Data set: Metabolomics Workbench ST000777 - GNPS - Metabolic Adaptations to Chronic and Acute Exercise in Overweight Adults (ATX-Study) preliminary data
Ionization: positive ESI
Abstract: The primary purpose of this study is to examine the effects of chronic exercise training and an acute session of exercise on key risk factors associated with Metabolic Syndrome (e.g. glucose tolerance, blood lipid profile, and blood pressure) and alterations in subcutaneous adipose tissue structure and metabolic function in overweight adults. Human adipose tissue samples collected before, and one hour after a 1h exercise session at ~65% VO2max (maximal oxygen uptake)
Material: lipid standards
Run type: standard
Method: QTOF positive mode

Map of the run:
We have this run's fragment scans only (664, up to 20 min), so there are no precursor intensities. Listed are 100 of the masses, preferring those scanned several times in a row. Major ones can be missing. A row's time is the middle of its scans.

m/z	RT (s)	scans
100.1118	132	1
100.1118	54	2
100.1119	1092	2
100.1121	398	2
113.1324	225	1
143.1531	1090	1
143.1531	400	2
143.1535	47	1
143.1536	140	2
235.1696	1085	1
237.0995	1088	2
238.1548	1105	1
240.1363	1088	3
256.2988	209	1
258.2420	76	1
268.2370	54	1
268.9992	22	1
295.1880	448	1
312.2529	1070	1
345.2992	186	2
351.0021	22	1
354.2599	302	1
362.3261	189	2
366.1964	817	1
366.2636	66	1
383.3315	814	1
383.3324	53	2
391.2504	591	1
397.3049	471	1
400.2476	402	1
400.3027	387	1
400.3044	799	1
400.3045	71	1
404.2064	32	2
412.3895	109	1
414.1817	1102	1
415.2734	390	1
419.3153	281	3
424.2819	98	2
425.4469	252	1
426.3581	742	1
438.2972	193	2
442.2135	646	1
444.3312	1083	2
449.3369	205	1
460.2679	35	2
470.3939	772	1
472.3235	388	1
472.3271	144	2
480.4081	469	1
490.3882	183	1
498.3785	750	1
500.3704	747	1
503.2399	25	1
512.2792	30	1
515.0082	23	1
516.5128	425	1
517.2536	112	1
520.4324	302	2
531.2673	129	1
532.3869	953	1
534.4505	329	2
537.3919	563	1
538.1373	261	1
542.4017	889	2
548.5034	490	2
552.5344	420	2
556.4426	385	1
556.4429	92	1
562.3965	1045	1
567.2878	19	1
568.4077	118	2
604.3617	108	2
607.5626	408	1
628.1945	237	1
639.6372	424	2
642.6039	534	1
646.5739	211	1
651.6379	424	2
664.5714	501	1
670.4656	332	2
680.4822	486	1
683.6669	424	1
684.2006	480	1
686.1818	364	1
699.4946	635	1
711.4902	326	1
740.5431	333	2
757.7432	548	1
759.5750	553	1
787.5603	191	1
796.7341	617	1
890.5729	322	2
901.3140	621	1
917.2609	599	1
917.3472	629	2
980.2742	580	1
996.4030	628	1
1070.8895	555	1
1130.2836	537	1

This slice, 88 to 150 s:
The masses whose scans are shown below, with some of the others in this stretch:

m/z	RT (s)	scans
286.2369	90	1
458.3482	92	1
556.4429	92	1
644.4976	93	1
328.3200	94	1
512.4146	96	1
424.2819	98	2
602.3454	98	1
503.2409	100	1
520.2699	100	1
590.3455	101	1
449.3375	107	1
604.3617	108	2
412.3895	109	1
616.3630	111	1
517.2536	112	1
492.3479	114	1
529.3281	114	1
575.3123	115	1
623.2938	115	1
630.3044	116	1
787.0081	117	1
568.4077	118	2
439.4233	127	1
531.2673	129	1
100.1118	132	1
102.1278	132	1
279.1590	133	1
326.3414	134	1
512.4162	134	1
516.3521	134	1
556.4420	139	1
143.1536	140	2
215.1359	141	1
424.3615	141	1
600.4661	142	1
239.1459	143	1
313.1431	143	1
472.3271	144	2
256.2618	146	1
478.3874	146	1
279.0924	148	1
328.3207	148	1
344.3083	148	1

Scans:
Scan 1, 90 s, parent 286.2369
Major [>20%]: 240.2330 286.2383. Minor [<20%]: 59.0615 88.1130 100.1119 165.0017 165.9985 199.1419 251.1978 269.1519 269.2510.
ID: C16H32NO3+; most likely C16H31NO3 as [M+H]+. No structure assigned. Estimated probability 0.88.
Peaks: 286.2383 precursor; 240.2330 C15H30NO+ (CH2O2 lost); 88.1130 C5H14N+ (C11H18O3 lost)
Ranked candidates for C16H31NO3 [M+H]+: CCCCCCCCCCCN1CC(O)CC1C(=O)O (42%); 5-oxo-5-(undecylamino)pentanoic acid, CCCCCCCCCCCNC(=O)CCCC(=O)O (5%); 14-(dimethylamino)-14-oxotetradecanoic acid, CN(C)C(=O)CCCCCCCCCCCCC(=O)O (5%); something else (48%)

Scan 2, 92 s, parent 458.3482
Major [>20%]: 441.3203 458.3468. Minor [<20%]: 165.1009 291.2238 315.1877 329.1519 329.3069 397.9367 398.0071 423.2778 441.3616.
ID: C25H48NO6+; most likely C25H44O6 as [M+NH4]+. No structure assigned. A better scan would help confirm this. Estimated probability 0.72.
Peaks: 458.3468 precursor; 441.3203 C25H45O6+ (NH3 lost); 329.3069 C20H41O3+ (C5H7NO3 lost)
Ranked candidates for C25H44O6 [M+NH4]+: CCCCCCC(C)(C)c1ccc(OCCOCCOCCOCCOCCO)cc1 (36%); CCCCCCCCCc1ccc(OCCOCCOCCOCCOCCO)cc1 (4%); CCC(C)CCC(CC)c1ccc(OCCOCCOCCOCCOCCO)cc1 (3%); CCCCCC(C)(CC)c1ccc(OCCOCCOCCOCCOCCO)cc1 (3%); something else (54%)

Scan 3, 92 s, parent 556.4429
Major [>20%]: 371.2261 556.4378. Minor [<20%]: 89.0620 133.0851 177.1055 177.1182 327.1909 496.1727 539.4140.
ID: Tentatively Octaethylene glycol monododecyl ether, CCCCCCCCCCCCOCCOCCOCCOCCOCCOCCOCCOCCO or a related isomer (C28H58O9, [M+NH4]+). Estimated probability 0.51. Class: Organooxygen compounds.
Peaks: 556.4378 precursor; 539.4140 C28H59O9+ (NH3 lost); 371.2261 C16H35O9+ (C12H27N lost); 133.0851 C6H13O3+
Ranked candidates for C28H58O9 [M+NH4]+: Octaethylene glycol monododecyl ether, CCCCCCCCCCCCOCCOCCOCCOCCOCCOCCOCCOCCO (40%); something else (60%)

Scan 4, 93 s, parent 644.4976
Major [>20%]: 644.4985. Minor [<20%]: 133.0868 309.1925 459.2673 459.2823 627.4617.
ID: C32H70NO11+; most likely C32H66O11 as [M+NH4]+. No structure assigned. Estimated probability 0.72.
Peaks: 644.4985 precursor; 459.2823 C20H43O11+ (C12H27N lost); 309.1925 C14H29O7+; 133.0868 C6H13O3+
Ranked candidates for C32H66O11 [M+NH4]+: CCCCCCCCCCCCOCCOCCOCCOCCOCCOCCOCCOCCOCCOCCO (35%); CC(C)CC(C)CC(CC(C)C)OCCOCCOCCOCCOCCOCCOCCOCCOCCOCCO (6%); something else (59%)

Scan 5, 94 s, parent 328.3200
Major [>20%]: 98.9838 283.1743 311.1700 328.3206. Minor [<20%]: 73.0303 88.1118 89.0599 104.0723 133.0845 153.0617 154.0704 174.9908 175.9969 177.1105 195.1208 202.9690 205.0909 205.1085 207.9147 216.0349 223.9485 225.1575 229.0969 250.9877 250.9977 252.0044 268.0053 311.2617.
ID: Best ion formula, uncertain: C20H42NO2+.

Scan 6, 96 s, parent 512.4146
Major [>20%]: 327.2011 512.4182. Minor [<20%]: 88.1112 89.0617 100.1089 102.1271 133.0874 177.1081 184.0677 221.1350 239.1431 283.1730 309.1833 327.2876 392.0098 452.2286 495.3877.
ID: Tentatively Dodecylheptaglycol, CCCCCCCCCCCCOCCOCCOCCOCCOCCOCCOCCO or a related isomer (C26H54O8, [M+NH4]+). A better scan would help confirm this. Estimated probability 0.54.
Peaks: 512.4182 precursor; 495.3877 C26H55O8+ (NH3 lost); 327.2011 C14H31O8+ (C12H27N lost)

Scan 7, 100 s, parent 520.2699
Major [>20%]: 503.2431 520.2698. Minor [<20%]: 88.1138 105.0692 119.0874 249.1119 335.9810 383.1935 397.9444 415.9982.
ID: Best ion formula, uncertain: C31H38NO6+. Estimated probability 0.58.
Peaks: 520.2698 precursor; 503.2431 C31H35O6+ (NH3 lost); 249.1119 C14H17O4+; 105.0692 C8H9+

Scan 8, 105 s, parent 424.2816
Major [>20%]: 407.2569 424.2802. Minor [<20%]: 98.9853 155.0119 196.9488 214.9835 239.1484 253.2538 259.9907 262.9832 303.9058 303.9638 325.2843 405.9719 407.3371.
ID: Tentative formulas, best first: C20H43NO6P+ 0.61; C22H38N3O5+ 0.19; C25H39NNaO3+ 0.12. If C20H43NO6P+: assigned product ions: 407.2569 C20H40O6P+, 253.2538 C17H33O+, 98.9853 H4O4P+. Losses from the precursor: NH3 to 407.2569.

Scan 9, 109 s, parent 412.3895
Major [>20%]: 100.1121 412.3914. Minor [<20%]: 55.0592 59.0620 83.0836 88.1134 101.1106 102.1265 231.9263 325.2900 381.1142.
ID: Tentative formulas, best first: C29H50N+ 0.39; C24H50N3O2+ 0.13. Small ions: 100.1121 C6H14N+, 88.1134 C5H14N+.

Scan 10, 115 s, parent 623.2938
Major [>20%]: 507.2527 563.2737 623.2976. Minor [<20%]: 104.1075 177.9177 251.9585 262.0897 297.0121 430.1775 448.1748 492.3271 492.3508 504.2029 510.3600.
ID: Losses from the precursor: C2H4O2 to 563.2737. Small ions: 104.1075 C5H14NO+.

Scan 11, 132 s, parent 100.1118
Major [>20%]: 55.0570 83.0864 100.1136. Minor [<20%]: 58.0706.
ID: The ion is C6H14N+.

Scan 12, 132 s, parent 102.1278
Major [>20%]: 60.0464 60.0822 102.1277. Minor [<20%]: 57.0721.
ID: Best ion formula, uncertain: C6H16N+.

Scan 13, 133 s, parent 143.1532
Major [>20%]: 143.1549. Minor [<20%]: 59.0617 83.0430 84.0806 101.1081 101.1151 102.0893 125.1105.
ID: C8H19N2+; most likely C8H18N2 as [M+H]+. No structure assigned. Estimated probability 0.85. Class: Organonitrogen compounds.
Peaks: 143.1549 precursor; 101.1081 C5H13N2+ (C3H6 lost); 84.0806 C5H10N+ (C3H9N lost); 59.0617 C2H7N2+ (C6H12 lost)
Ranked candidates for C8H18N2 [M+H]+: N,N'-di(propan-2-yl)ethene-1,2-diamine, CC(C)NC=CNC(C)C (6%); N,N'-di(propan-2-yl)ethanimidamide, CC(=NC(C)C)NC(C)C (6%); something else (88%)

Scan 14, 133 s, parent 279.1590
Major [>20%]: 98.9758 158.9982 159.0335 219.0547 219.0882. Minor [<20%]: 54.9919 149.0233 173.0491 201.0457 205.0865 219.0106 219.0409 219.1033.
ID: Likely calcium adduct ion: CaC10H27N2O4+. Estimated probability 0.73.

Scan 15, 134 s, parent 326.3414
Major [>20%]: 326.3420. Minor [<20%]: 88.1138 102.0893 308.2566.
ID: Best ion formula, uncertain: C21H44NO+. A better scan would help confirm this.

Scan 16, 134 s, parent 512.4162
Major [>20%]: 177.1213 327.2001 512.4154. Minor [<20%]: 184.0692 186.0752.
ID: Tentatively Dodecylheptaglycol, CCCCCCCCCCCCOCCOCCOCCOCCOCCOCCOCCO or a related isomer (C26H54O8, [M+NH4]+). Estimated probability 0.56.
Peaks: 512.4154 precursor; 327.2001 C14H31O8+ (C12H27N lost); 186.0752 C8H12NO4+

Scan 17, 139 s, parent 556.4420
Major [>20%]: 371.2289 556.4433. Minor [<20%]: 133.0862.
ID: C28H62NO9+; most likely C28H58O9 as [M+NH4]+. No structure assigned. Estimated probability 0.77. Class: Organooxygen compounds. A better scan would help confirm this.
Peaks: 556.4433 precursor; 371.2289 C16H35O9+ (C12H27N lost); 133.0862 C6H13O3+
Ranked candidates for C28H58O9 [M+NH4]+: Octaethylene glycol monododecyl ether, CCCCCCCCCCCCOCCOCCOCCOCCOCCOCCOCCOCCO (37%); something else (63%)

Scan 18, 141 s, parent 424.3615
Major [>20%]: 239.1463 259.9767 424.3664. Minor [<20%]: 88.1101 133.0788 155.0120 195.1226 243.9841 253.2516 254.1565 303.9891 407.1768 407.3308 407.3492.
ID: Best ion formula, uncertain: C22H50NO6+.

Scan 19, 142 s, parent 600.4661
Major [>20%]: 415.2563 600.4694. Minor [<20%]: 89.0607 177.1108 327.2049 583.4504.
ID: [M+NH4]+ of C30H62O10: Polidocanol, CCCCCCCCCCCCOCCOCCOCCOCCOCCOCCOCCOCCOCCO, or an isomer much like it. Estimated probability 0.97. Class: Organooxygen compounds.
Peaks: 600.4694 precursor; 415.2563 C18H39O10+ (C12H27N lost); 89.0607 C4H9O2+

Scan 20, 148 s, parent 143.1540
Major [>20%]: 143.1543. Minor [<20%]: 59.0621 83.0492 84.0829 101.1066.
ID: C8H19N2+; most likely C8H18N2 as [M+H]+. No structure assigned.

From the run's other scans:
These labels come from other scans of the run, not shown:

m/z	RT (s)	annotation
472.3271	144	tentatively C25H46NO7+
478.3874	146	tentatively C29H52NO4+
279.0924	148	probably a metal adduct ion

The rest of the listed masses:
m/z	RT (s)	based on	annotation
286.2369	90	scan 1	probably C16H31NO3 [M+H]+
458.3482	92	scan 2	probably C25H44O6 [M+NH4]+, in a PEG-type series, so probably a contaminant
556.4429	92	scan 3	tentatively Octaethylene glycol monododecyl ether or an isomer, C28H58O9 [M+NH4]+, usually a lab contaminant
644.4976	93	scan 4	probably C32H66O11 [M+NH4]+
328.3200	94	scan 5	tentatively C20H42NO2+
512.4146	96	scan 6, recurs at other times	tentatively Dodecylheptaglycol or an isomer, C26H54O8 [M+NH4]+, usually a lab contaminant (perhaps background, or a peak's tail)
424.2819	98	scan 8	no label
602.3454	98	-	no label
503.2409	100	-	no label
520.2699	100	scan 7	tentatively C31H38NO6+
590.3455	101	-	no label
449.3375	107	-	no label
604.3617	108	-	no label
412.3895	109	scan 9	no label
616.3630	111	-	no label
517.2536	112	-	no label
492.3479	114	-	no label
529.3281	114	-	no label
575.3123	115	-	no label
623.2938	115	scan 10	no label
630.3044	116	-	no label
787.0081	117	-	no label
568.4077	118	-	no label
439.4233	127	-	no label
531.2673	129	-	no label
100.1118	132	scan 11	probably C6H14N+
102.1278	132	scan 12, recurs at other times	tentatively C6H16N+ (perhaps background, or a peak's tail)
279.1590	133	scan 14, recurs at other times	probably a calcium adduct ion (perhaps background, or a peak's tail)
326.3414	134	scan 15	tentatively C21H44NO+
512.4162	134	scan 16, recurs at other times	tentatively Dodecylheptaglycol or an isomer, C26H54O8 [M+NH4]+, usually a lab contaminant (perhaps background, or a peak's tail)
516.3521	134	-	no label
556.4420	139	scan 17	probably C28H58O9 [M+NH4]+
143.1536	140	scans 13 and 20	probably C8H18N2 [M+H]+
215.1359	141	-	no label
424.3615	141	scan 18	tentatively C22H50NO6+
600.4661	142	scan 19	Polidocanol or an isomer, C30H62O10 [M+NH4]+, usually a lab contaminant
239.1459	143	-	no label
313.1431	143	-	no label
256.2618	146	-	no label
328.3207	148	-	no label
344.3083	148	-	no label